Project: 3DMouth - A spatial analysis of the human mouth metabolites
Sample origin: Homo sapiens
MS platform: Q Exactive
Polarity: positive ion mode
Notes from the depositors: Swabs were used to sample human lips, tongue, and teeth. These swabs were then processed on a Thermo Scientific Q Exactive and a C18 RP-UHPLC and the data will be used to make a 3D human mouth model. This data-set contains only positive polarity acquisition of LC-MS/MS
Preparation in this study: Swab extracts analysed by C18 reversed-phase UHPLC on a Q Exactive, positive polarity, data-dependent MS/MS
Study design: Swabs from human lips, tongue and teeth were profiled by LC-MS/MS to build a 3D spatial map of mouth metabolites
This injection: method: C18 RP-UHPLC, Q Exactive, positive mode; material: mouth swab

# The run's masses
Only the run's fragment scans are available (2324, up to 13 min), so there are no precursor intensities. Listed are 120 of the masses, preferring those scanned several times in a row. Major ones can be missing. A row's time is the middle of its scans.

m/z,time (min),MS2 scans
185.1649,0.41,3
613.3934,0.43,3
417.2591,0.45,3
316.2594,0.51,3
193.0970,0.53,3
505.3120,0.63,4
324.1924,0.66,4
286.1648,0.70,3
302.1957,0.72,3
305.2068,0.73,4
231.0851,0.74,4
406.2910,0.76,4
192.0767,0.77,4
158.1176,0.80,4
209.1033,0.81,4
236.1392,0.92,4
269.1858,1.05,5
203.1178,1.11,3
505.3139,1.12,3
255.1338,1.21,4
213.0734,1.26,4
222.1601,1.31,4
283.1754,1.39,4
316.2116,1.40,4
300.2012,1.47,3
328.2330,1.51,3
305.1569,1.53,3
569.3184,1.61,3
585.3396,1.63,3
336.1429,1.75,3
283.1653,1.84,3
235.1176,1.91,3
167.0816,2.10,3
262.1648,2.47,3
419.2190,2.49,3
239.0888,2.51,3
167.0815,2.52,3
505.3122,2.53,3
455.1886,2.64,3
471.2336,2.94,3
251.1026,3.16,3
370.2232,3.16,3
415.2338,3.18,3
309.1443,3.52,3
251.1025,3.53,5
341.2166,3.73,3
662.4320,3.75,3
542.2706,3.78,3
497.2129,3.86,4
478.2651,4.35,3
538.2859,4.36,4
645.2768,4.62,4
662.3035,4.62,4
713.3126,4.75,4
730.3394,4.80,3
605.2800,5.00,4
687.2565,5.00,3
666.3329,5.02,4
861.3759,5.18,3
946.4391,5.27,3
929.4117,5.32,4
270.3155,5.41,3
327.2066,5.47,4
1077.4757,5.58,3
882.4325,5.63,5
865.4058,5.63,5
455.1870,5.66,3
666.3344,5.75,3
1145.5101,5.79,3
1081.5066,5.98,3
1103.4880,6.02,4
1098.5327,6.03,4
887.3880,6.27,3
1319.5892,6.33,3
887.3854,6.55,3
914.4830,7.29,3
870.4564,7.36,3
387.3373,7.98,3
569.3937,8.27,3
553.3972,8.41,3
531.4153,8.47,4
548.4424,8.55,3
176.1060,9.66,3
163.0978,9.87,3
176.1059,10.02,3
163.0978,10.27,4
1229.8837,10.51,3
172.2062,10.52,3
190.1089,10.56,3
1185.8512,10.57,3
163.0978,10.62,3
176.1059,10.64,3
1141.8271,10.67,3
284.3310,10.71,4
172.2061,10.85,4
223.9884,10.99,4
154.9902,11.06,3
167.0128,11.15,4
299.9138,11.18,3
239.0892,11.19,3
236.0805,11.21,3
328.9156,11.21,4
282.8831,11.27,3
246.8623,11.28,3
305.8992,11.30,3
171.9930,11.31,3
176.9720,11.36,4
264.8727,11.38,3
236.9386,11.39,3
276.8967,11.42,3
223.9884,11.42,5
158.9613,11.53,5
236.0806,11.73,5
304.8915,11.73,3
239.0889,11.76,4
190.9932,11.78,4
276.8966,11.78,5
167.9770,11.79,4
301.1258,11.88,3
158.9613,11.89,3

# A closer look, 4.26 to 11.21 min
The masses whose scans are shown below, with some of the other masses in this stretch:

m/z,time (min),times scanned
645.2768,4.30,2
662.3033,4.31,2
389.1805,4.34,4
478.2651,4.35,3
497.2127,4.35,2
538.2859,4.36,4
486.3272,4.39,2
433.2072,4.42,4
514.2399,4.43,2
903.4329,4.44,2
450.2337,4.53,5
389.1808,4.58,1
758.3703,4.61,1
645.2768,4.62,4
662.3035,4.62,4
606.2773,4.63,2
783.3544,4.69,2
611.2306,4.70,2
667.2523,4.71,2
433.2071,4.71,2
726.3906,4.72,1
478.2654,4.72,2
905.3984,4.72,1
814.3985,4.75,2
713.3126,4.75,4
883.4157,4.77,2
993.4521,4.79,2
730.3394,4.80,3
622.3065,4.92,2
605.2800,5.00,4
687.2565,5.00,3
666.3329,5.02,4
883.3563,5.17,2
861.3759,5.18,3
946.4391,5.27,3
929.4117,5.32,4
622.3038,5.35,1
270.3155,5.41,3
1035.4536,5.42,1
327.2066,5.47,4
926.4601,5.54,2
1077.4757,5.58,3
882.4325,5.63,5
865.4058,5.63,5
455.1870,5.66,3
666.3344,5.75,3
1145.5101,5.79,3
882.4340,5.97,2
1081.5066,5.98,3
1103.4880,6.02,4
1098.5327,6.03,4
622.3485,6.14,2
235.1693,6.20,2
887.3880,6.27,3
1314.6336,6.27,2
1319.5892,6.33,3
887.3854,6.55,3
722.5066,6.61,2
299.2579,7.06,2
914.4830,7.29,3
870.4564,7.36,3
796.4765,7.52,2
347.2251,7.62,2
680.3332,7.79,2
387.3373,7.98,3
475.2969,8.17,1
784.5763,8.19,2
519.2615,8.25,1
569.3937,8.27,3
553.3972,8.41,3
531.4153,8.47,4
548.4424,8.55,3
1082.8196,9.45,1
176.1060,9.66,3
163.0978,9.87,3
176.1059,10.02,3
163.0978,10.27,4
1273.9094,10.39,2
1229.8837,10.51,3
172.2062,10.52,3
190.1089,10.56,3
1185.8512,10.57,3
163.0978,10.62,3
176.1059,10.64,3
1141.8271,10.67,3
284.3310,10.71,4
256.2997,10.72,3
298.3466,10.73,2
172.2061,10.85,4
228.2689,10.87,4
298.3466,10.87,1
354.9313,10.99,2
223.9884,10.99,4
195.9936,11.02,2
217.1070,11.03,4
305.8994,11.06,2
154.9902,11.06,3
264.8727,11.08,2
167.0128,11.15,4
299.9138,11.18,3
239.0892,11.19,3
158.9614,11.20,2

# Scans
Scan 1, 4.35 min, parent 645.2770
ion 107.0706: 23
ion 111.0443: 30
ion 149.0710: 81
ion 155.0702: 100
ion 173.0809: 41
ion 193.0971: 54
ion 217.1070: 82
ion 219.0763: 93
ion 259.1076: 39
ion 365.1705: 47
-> Best ion formula, uncertain: C28H46NaO15+. Another ion of the same compound would help confirm this.
Peaks: 111.0443: C6H7O2+ | 107.0706: C4H11O3+

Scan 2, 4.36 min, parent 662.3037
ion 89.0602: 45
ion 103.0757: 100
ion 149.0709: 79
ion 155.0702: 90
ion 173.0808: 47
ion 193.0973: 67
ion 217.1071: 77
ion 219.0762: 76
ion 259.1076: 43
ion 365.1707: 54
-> Best ion formula, uncertain: C28H49NNaO15+. Another ion of the same compound would help confirm this.
Peaks: 103.0757: C5H11O2+ | 89.0602: C4H9O2+

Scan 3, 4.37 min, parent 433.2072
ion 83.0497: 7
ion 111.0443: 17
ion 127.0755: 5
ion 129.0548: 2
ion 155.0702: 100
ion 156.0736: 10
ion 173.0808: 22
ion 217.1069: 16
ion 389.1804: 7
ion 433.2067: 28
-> Tentatively 1,4,7,14,17,20-hexaoxacyclohexacosane-8,13,21,26-tetrone, O=C1CCCCC(=O)OCCOCCOC(=O)CCCCC(=O)OCCOCCO1 (C20H32O10, [M+H]+). Likely class: Carboxylic acids and derivatives.
Peaks: 433.2067: C20H33O10+ (precursor) | 389.1804: C18H29O9+ | 217.1069: C10H17O5+ | 127.0755: C7H11O2+ | 111.0443: C6H7O2+ | 83.0497: C5H7O+
Candidates for C20H32O10 [M+H]+, with the chance of each: 1,4,7,14,17,20-hexaoxacyclohexacosane-8,13,21,26-tetrone, O=C1CCCCC(=O)OCCOCCOC(=O)CCCCC(=O)OCCOCCO1: 0.67 | not listed: 0.33

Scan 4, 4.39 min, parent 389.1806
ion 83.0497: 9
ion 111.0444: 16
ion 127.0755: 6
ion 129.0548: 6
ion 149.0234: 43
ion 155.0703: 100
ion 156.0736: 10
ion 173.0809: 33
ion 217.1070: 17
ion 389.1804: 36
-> [M+H]+ of C18H28O9; a weak lead is 1,4,7,14,17-pentaoxacyclotricosane-8,13,18,23-tetrone, O=C1CCCCC(=O)OCCOC(=O)CCCCC(=O)OCCOCCO1 or something close to it.
Peaks: 389.1804: C18H29O9+ (precursor) | 217.1070: C10H17O5+ | 149.0234: C8H5O3+ | 129.0548: C6H9O3+ | 127.0755: C7H11O2+ | 111.0444: C6H7O2+ | 83.0497: C5H7O+
Candidates for C18H28O9 [M+H]+, with the chance of each: 1,4,7,14,17-pentaoxacyclotricosane-8,13,18,23-tetrone, O=C1CCCCC(=O)OCCOC(=O)CCCCC(=O)OCCOCCO1: 0.38 | not listed: 0.62

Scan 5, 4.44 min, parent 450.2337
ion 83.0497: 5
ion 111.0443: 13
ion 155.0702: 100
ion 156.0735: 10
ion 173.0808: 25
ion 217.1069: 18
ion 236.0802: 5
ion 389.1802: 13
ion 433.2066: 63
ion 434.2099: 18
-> Likely 1,4,7,14,17,20-hexaoxacyclohexacosane-8,13,21,26-tetrone, O=C1CCCCC(=O)OCCOCCOC(=O)CCCCC(=O)OCCOCCO1 (C20H32O10, [M+NH4]+). Likely class: Carboxylic acids and derivatives.
Peaks: 433.2066: C20H33O10+ | 389.1802: C18H29O9+ | 217.1069: C10H17O5+ | 111.0443: C6H7O2+ | 83.0497: C5H7O+
Candidates for C20H32O10 [M+NH4]+, with the chance of each: 1,4,7,14,17,20-hexaoxacyclohexacosane-8,13,21,26-tetrone, O=C1CCCCC(=O)OCCOCCOC(=O)CCCCC(=O)OCCOCCO1: 0.74 | not listed: 0.26

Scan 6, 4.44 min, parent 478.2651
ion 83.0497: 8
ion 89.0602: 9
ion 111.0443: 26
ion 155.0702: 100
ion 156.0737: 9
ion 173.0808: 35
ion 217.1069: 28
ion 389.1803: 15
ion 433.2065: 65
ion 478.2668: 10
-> Likely formula C22H36O10 ([M+NH4]+, ion C22H40NO10+). A better scan would help confirm this.
Peaks: 478.2668: C22H40NO10+ (precursor) | 433.2065: C20H33O10+ | 389.1803: C18H29O9+ | 217.1069: C10H17O5+ | 111.0443: C6H7O2+ | 89.0602: C4H9O2+ | 83.0497: C5H7O+

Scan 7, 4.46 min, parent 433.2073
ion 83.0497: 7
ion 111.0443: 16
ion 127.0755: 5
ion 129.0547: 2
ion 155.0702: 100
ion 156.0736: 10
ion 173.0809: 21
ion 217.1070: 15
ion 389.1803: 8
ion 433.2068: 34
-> Tentatively 1,4,7,14,17,20-hexaoxacyclohexacosane-8,13,21,26-tetrone, O=C1CCCCC(=O)OCCOCCOC(=O)CCCCC(=O)OCCOCCO1 (C20H32O10, [M+H]+). Likely class: Carboxylic acids and derivatives.
Peaks: 433.2068: C20H33O10+ (precursor) | 389.1803: C18H29O9+ | 217.1070: C10H17O5+ | 127.0755: C7H11O2+ | 111.0443: C6H7O2+ | 83.0497: C5H7O+
Candidates for C20H32O10 [M+H]+, with the chance of each: 1,4,7,14,17,20-hexaoxacyclohexacosane-8,13,21,26-tetrone, O=C1CCCCC(=O)OCCOCCOC(=O)CCCCC(=O)OCCOCCO1: 0.67 | not listed: 0.33

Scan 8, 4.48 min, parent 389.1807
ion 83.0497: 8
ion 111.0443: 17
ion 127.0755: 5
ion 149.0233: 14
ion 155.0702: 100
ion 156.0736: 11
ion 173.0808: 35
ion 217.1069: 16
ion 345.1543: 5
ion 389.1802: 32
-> Best ion formula, uncertain: C18H29O9+. May be an in-source fragment.
Peaks: 389.1802: C18H29O9+ (precursor) | 345.1543: C16H25O8+ | 217.1069: C10H17O5+ | 149.0233: C8H5O3+ | 127.0755: C7H11O2+ | 111.0443: C6H7O2+ | 83.0497: C5H7O+

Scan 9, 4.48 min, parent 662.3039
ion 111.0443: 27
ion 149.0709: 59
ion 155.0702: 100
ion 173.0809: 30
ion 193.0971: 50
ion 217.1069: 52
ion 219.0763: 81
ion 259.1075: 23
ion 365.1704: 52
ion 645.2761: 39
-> Best ion formula, uncertain: C31H44N5O11+.
Peaks: 645.2761: C31H41N4O11+ | 219.0763: C11H11N2O3+ | 193.0971: C10H13N2O2+ | 149.0709: C8H9N2O+ | 111.0443: C6H7O2+

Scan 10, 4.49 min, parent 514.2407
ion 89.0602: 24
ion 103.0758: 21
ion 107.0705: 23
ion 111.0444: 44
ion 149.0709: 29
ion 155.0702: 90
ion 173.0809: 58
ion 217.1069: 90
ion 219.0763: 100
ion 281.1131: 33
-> Best ion formula, uncertain: C23H36N3O10+.
Peaks: 281.1131: C13H17N2O5+ | 219.0763: C11H11N2O3+ | 217.1069: C10H17O5+ | 149.0709: C8H9N2O+ | 111.0444: C6H7O2+ | 107.0705: C4H11O3+ | 103.0758: C5H11O2+ | 89.0602: C4H9O2+

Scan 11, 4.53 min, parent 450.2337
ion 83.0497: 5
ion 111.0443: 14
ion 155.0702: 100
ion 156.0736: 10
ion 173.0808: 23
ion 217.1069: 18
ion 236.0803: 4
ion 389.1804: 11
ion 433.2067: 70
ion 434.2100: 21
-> Likely 1,4,7,14,17,20-hexaoxacyclohexacosane-8,13,21,26-tetrone, O=C1CCCCC(=O)OCCOCCOC(=O)CCCCC(=O)OCCOCCO1 (C20H32O10, [M+NH4]+). Likely class: Carboxylic acids and derivatives.
Peaks: 433.2067: C20H33O10+ | 389.1804: C18H29O9+ | 217.1069: C10H17O5+ | 111.0443: C6H7O2+ | 83.0497: C5H7O+
Candidates for C20H32O10 [M+NH4]+, with the chance of each: 1,4,7,14,17,20-hexaoxacyclohexacosane-8,13,21,26-tetrone, O=C1CCCCC(=O)OCCOCCOC(=O)CCCCC(=O)OCCOCCO1: 0.74 | not listed: 0.26

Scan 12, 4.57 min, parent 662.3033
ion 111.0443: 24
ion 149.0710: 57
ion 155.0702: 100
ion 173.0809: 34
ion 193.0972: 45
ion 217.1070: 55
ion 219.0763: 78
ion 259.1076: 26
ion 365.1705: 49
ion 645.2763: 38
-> Best ion formula, uncertain: C31H44N5O11+.
Peaks: 645.2763: C31H41N4O11+ | 219.0763: C11H11N2O3+ | 193.0972: C10H13N2O2+ | 149.0710: C8H9N2O+ | 111.0443: C6H7O2+

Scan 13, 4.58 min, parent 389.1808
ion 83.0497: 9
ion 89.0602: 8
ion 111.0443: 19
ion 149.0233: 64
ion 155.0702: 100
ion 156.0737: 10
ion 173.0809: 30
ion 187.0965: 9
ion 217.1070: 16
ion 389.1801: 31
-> Best ion formula, uncertain: C18H29O9+. May be an in-source fragment.
Peaks: 389.1801: C18H29O9+ (precursor) | 217.1070: C10H17O5+ | 187.0965: C9H15O4+ | 149.0233: C8H5O3+ | 111.0443: C6H7O2+ | 89.0602: C4H9O2+ | 83.0497: C5H7O+

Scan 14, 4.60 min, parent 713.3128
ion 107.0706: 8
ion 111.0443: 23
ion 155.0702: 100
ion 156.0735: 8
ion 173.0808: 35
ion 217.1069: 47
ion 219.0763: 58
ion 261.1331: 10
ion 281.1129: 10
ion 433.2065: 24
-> Formula: undetermined. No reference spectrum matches.

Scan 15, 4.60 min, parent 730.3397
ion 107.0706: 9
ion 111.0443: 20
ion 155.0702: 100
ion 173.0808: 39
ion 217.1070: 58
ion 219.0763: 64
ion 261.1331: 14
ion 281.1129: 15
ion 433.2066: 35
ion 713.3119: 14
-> Precursor loses NH3 to 713.3119. Formula: undetermined. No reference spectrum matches.

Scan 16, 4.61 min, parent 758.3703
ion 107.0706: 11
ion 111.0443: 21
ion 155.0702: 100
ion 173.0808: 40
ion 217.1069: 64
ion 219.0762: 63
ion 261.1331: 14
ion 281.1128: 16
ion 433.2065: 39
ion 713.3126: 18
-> Precursor loses C2H7N to 713.3126. Formula: undetermined. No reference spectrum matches.

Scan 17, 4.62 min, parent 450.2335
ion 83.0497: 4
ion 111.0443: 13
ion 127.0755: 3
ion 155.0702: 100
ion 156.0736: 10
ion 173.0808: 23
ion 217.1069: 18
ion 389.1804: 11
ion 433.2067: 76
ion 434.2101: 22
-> Likely 1,4,7,14,17,20-hexaoxacyclohexacosane-8,13,21,26-tetrone, O=C1CCCCC(=O)OCCOCCOC(=O)CCCCC(=O)OCCOCCO1 (C20H32O10, [M+NH4]+). Likely class: Carboxylic acids and derivatives.
Peaks: 433.2067: C20H33O10+ | 389.1804: C18H29O9+ | 217.1069: C10H17O5+ | 111.0443: C6H7O2+ | 83.0497: C5H7O+
Candidates for C20H32O10 [M+NH4]+, with the chance of each: 1,4,7,14,17,20-hexaoxacyclohexacosane-8,13,21,26-tetrone, O=C1CCCCC(=O)OCCOCCOC(=O)CCCCC(=O)OCCOCCO1: 0.74 | not listed: 0.26

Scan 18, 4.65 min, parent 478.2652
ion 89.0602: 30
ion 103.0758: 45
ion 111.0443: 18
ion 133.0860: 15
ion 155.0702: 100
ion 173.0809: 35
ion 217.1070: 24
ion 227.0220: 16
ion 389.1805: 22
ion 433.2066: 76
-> Likely formula C22H36O10 ([M+NH4]+, ion C22H40NO10+). A better scan would help confirm this.
Peaks: 433.2066: C20H33O10+ | 389.1805: C18H29O9+ | 217.1070: C10H17O5+ | 133.0860: C6H13O3+ | 111.0443: C6H7O2+ | 103.0758: C5H11O2+ | 89.0602: C4H9O2+

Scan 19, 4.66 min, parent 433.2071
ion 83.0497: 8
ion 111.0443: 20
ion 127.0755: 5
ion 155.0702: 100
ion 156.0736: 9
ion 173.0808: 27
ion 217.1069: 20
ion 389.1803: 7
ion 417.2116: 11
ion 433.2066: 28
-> Tentatively 1,4,7,14,17,20-hexaoxacyclohexacosane-8,13,21,26-tetrone, O=C1CCCCC(=O)OCCOCCOC(=O)CCCCC(=O)OCCOCCO1 (C20H32O10, [M+H]+). Likely class: Carboxylic acids and derivatives.
Peaks: 433.2066: C20H33O10+ (precursor) | 389.1803: C18H29O9+ | 217.1069: C10H17O5+ | 127.0755: C7H11O2+ | 111.0443: C6H7O2+ | 83.0497: C5H7O+
Candidates for C20H32O10 [M+H]+, with the chance of each: 1,4,7,14,17,20-hexaoxacyclohexacosane-8,13,21,26-tetrone, O=C1CCCCC(=O)OCCOCCOC(=O)CCCCC(=O)OCCOCCO1: 0.67 | not listed: 0.33

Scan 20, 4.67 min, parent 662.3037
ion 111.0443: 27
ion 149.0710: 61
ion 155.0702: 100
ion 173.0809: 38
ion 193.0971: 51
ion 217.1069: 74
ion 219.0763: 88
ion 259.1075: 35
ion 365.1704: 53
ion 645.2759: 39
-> Best ion formula, uncertain: C31H44N5O11+.
Peaks: 645.2759: C31H41N4O11+ | 219.0763: C11H11N2O3+ | 193.0971: C10H13N2O2+ | 149.0710: C8H9N2O+ | 111.0443: C6H7O2+

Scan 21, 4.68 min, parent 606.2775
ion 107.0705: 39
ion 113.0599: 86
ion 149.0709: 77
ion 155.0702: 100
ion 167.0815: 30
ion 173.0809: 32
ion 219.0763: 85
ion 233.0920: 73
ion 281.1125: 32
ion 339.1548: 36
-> Formula: undetermined. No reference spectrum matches.

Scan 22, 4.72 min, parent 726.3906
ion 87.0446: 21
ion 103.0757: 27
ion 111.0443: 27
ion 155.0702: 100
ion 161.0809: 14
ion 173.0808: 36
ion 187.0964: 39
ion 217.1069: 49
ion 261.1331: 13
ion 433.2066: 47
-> Fragments with one fitting formula: 87.0446 C4H7O2+. Formula: undetermined. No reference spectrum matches.

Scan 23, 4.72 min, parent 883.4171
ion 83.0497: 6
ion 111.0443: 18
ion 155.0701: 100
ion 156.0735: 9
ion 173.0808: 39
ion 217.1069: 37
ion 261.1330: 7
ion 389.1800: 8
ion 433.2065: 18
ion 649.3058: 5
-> Best ion formula, uncertain: C40H67O21+.
Peaks: 649.3058: C30H49O15+ | 261.1330: C12H21O6+ | 217.1069: C10H17O5+ | 111.0443: C6H7O2+ | 83.0497: C5H7O+

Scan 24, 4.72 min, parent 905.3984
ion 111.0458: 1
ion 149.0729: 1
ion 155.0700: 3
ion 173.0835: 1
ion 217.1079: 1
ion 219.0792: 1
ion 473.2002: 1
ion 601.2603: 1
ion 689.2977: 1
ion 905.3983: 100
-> Likely formula C40H66O21 ([M+Na]+, ion C40H66NaO21+). Another ion of the same compound would help confirm this.
Peaks: 905.3983: C40H66NaO21+ (precursor) | 601.2603: C21H45O19+ | 111.0458: C6H7O2+

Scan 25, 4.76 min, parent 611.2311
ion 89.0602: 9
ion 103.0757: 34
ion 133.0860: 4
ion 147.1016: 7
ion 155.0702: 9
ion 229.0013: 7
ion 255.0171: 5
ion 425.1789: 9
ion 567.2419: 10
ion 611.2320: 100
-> Precursor loses CO2 to 567.2419. Fragments with one fitting formula: 89.0602 C4H9O2+. Formula: undetermined. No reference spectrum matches.

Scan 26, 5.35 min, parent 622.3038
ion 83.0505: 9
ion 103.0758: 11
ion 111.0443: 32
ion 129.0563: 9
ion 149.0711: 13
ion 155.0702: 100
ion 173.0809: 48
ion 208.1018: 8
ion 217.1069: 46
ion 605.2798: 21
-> Likely formula C28H44O14 ([M+NH4]+, ion C28H48NO14+). Likely class: Carboxylic acids and derivatives. A better scan would help confirm this.
Peaks: 605.2798: C28H45O14+ | 217.1069: C10H17O5+ | 129.0563: C6H9O3+ | 111.0443: C6H7O2+ | 103.0758: C5H11O2+ | 83.0505: C5H7O+

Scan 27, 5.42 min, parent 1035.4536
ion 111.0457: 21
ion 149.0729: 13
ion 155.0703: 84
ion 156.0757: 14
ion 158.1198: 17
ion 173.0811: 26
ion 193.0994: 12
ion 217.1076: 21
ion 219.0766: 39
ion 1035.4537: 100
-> Fragments with one fitting formula: 158.1198 C8H16NO2+. Formula: undetermined. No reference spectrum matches.

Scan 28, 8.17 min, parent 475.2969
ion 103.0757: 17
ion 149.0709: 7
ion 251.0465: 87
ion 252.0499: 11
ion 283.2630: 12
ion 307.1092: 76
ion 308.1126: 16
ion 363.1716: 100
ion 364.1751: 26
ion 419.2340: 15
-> Tentatively bis(2,4-ditert-butylphenyl) hydrogen phosphate, CC(C)(C)c1ccc(OP(=O)(O)Oc2ccc(C(C)(C)C)cc2C(C)(C)C)c(C(C)(C)C)c1 (C28H43O4P, [M+H]+). Likely class: Organic phosphoric acids and derivatives.
Peaks: 419.2340: C24H36O4P+ | 363.1716: C20H28O4P+ | 307.1092: C16H20O4P+ | 251.0465: C12H12O4P+
Candidates for C28H43O4P [M+H]+, with the chance of each: bis(2,4-ditert-butylphenyl) hydrogen phosphate, CC(C)(C)c1ccc(OP(=O)(O)Oc2ccc(C(C)(C)C)cc2C(C)(C)C)c(C(C)(C)C)c1: 0.55 | not listed: 0.45

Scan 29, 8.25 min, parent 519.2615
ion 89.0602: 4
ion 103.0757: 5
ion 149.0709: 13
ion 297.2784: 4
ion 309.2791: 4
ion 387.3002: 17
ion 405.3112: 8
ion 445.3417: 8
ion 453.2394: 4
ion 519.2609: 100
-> Appears at about the same time as scan 28, and the two masses fit one molecule, C28H43O4P, as [M+H]+ there and [M+2Na-H]+ here. Going by this scan only: Fragments with one fitting formula: 89.0602 C4H9O2+. Formula: undetermined. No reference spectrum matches.

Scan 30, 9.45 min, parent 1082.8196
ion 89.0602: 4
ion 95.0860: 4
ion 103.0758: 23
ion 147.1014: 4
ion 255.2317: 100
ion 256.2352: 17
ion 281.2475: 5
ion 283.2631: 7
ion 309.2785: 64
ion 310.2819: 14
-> Best ion formula, uncertain: C58H116NO16+.
Peaks: 309.2785: C20H37O2+ | 283.2631: C18H35O2+ | 281.2475: C18H33O2+ | 255.2317: C16H31O2+ | 103.0758: C5H11O2+ | 95.0860: C7H11+
Candidates for C58H112O16 [M+NH4]+, with the chance of each: CCCCCCCCC=CCCCCCCCC(=O)OCCOCCOCCOCCOCCOCCOCCOCCOCCOCCOCCOCCOCCOC(=O)CCCCCCCCCCCCC (in silico): 0.18 | not listed: 0.82

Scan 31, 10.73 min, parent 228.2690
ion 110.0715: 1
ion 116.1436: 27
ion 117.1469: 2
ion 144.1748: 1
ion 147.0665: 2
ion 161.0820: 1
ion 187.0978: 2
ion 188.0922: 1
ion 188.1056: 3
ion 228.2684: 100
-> The ion is C15H34N+. Likely class: Organonitrogen compounds.
Peaks: 228.2684: C15H34N+ (precursor) | 116.1436: C7H18N+

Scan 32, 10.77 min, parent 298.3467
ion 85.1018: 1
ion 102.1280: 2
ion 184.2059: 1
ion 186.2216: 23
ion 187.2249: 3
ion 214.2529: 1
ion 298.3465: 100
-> The ion is C20H44N+. Likely class: Organonitrogen compounds.
Peaks: 298.3465: C20H44N+ (precursor) | 186.2216: C12H28N+ | 102.1280: C6H16N+

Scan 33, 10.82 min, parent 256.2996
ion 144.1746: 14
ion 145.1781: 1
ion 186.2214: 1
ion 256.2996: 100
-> The ion is C17H38N+. Likely class: Organonitrogen compounds.
Peaks: 256.2996: C17H38N+ (precursor) | 186.2214: C12H28N+ | 144.1746: C9H22N+

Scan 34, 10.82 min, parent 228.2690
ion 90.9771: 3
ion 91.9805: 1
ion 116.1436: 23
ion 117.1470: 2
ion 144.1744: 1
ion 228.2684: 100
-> The ion is C15H34N+. Likely class: Organonitrogen compounds.
Peaks: 228.2684: C15H34N+ (precursor) | 116.1436: C7H18N+

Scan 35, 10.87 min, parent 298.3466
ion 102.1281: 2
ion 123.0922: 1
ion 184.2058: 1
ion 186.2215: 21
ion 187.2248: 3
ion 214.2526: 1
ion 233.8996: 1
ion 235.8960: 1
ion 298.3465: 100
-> The ion is C20H44N+. Likely class: Organonitrogen compounds.
Peaks: 298.3465: C20H44N+ (precursor) | 186.2215: C12H28N+ | 102.1281: C6H16N+

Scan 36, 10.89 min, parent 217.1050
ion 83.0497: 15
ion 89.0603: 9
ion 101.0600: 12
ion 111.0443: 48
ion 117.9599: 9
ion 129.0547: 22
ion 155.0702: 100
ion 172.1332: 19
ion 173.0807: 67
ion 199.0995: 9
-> The ion is C10H17O5+.
Peaks: 199.0995: C10H15O4+ | 129.0547: C6H9O3+ | 111.0443: C6H7O2+ | 101.0600: C5H9O2+ | 89.0603: C4H9O2+ | 83.0497: C5H7O+

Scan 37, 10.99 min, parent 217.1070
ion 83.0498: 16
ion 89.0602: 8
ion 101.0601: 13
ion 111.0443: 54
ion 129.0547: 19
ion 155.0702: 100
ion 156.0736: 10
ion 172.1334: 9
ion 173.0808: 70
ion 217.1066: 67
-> The ion is C10H17O5+.
Peaks: 217.1066: C10H17O5+ (precursor) | 129.0547: C6H9O3+ | 111.0443: C6H7O2+ | 101.0601: C5H9O2+ | 89.0602: C4H9O2+ | 83.0498: C5H7O+

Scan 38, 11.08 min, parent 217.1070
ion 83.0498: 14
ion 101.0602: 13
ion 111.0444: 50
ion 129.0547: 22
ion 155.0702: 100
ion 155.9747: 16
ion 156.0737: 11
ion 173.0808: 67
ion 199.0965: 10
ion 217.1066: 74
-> The ion is C10H17O5+.
Peaks: 217.1066: C10H17O5+ (precursor) | 199.0965: C10H15O4+ | 129.0547: C6H9O3+ | 111.0444: C6H7O2+ | 101.0602: C5H9O2+ | 83.0498: C5H7O+

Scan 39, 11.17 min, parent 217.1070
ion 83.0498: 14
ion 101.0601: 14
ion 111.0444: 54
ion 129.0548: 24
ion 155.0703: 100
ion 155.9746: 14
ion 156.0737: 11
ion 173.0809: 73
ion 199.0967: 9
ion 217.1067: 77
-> The ion is C10H17O5+.
Peaks: 217.1067: C10H17O5+ (precursor) | 199.0967: C10H15O4+ | 129.0548: C6H9O3+ | 111.0444: C6H7O2+ | 101.0601: C5H9O2+ | 83.0498: C5H7O+

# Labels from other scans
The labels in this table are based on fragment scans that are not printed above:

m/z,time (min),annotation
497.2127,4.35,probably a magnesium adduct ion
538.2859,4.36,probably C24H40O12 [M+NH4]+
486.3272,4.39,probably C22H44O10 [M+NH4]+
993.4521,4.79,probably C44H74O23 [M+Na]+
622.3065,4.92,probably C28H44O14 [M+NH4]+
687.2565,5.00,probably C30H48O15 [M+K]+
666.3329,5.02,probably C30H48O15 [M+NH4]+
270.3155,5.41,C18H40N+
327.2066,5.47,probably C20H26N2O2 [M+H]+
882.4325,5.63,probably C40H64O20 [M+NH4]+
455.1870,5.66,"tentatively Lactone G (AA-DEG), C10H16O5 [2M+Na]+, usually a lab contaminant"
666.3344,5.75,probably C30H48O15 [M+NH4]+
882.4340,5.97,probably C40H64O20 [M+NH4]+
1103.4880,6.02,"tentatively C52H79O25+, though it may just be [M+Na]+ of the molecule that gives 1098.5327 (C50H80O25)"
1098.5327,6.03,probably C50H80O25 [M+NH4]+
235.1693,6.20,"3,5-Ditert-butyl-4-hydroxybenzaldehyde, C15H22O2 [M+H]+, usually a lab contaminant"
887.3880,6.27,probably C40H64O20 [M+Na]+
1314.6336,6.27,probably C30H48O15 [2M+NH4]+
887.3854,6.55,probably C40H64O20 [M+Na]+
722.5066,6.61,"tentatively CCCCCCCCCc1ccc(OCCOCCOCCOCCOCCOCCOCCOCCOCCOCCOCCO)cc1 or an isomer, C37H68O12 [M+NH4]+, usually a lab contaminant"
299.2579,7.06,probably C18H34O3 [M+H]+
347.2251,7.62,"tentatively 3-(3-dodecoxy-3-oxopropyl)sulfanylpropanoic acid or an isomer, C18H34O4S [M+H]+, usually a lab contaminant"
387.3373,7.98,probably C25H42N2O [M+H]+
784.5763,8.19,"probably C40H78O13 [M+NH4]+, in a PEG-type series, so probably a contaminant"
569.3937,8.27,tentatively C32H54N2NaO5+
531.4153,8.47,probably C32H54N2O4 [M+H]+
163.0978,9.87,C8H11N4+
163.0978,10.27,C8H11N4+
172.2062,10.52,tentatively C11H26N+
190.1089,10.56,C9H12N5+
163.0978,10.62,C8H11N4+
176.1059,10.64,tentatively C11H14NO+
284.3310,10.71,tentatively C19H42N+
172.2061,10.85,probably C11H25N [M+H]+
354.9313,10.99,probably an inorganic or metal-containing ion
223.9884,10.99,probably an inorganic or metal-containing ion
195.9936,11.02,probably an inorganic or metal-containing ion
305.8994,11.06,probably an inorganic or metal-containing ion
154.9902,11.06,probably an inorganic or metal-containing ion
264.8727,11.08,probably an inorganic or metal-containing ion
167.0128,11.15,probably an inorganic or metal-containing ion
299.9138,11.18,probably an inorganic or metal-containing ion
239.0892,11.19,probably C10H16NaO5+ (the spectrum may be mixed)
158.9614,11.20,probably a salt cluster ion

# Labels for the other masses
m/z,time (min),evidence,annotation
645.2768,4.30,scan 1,tentatively C28H46NaO15+
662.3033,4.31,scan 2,tentatively C28H49NNaO15+
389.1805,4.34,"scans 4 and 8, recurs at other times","tentatively 1,4,7,14,17-pentaoxacyclotricosane-8,13,18,23-tetrone or an isomer, C18H28O9 [M+H]+, usually a lab contaminant (perhaps background, or a peak's tail)"
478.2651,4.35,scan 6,probably C22H36O10 [M+NH4]+
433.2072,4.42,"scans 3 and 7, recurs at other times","tentatively 1,4,7,14,17,20-hexaoxacyclohexacosane-8,13,21,26-tetrone, C20H32O10 [M+H]+, usually a lab contaminant (perhaps background, or a peak's tail)"
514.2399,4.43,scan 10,tentatively C23H36N3O10+
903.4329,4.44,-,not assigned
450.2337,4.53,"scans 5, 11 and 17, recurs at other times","likely 1,4,7,14,17,20-hexaoxacyclohexacosane-8,13,21,26-tetrone, C20H32O10 [M+NH4]+, usually a lab contaminant (perhaps background, or a peak's tail)"
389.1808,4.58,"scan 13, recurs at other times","tentatively C18H29O9+ (perhaps background, or a peak's tail)"
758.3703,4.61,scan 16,not assigned
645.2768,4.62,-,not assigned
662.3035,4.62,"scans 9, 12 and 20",tentatively C31H44N5O11+
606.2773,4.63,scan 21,not assigned
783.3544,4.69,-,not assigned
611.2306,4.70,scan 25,not assigned
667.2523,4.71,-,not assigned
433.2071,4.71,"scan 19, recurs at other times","tentatively 1,4,7,14,17,20-hexaoxacyclohexacosane-8,13,21,26-tetrone, C20H32O10 [M+H]+, usually a lab contaminant (perhaps background, or a peak's tail)"
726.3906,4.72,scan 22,not assigned
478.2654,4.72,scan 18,probably C22H36O10 [M+NH4]+
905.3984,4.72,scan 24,probably C40H66O21 [M+Na]+
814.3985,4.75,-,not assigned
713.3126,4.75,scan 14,not assigned
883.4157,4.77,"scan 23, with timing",probably [M+H]+ of the molecule that gives 905.3984 (C40H66O21)
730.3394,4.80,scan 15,not assigned
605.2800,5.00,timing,probably [M+H]+ of the molecule that gives 622.3065 (C28H44O14)
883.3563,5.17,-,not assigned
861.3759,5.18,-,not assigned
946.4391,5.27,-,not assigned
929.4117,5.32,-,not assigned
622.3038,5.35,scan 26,probably C28H44O14 [M+NH4]+
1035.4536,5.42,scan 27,not assigned
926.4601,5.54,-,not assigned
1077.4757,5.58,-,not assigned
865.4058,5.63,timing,probably [M+H]+ of the molecule that gives 882.4325 (C40H64O20)
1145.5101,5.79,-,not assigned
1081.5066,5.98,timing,probably [M+H]+ of the molecule that gives 1098.5327 (C50H80O25)
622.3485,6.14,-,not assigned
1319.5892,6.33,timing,probably [2M+Na]+ of the molecule that gives 1314.6336 (C30H48O15)
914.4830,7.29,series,"probably an ethoxylated polymer, in a series with steps of C2H4O"
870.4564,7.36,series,"probably an ethoxylated polymer, in a series with steps of C2H4O"
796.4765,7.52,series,"probably an ethoxylated polymer, in a series with steps of C2H4O"
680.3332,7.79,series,"probably an ethoxylated polymer, in a series with steps of C2H4O"
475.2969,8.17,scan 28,"tentatively bis(2,4-ditert-butylphenyl) hydrogen phosphate, C28H43O4P [M+H]+, usually a lab contaminant"
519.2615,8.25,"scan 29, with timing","probably [M+2Na-H]+ of the molecule that gives 475.2969 (C28H43O4P), usually a lab contaminant"
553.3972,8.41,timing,probably [M+Na]+ of the molecule that gives 531.4153 (C32H54N2O4)
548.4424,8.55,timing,probably [M+NH4]+ of the molecule that gives 531.4153 (C32H54N2O4)
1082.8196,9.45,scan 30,tentatively C58H116NO16+
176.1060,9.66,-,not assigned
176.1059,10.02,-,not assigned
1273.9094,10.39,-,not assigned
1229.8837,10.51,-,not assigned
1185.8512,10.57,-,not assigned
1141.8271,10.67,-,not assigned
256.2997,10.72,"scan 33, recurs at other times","C17H38N+ (perhaps background, or a peak's tail)"
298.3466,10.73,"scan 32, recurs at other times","C20H44N+ (perhaps background, or a peak's tail)"
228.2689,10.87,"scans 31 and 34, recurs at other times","C15H34N+ (perhaps background, or a peak's tail)"
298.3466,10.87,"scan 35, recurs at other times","C20H44N+ (perhaps background, or a peak's tail)"
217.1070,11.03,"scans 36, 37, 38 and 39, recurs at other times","C10H17O5+ (perhaps background, or a peak's tail)"

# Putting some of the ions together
- At 4.72 min, 2 masses probably come from one molecule, C40H66O21: 905.3984 [M+Na]+ and 883.4157 [M+H]+.
- At 4.92 min, 2 masses probably come from one molecule, C28H44O14: 622.3065 [M+NH4]+ and 605.2800 [M+H]+.
- At 5.63 min, 2 masses probably come from one molecule, C40H64O20: 882.4325 [M+NH4]+ and 865.4058 [M+H]+.
- At 6.03 min, 2 masses probably come from one molecule, C50H80O25: 1098.5327 [M+NH4]+ and 1081.5066 [M+H]+.
- At 6.27 min, 2 masses probably come from one molecule, C30H48O15: 1314.6336 [2M+NH4]+ and 1319.5892 [2M+Na]+.
- At 8.17 min, 2 masses probably come from one molecule, tentatively bis(2,4-ditert-butylphenyl) hydrogen phosphate (C28H43O4P), usually a lab contaminant: 475.2969 [M+H]+ and 519.2615 [M+2Na-H]+.
- At 8.47 min, 3 masses probably come from one molecule, C32H54N2O4: 531.4153 [M+H]+, 553.3972 [M+Na]+ and 548.4424 [M+NH4]+.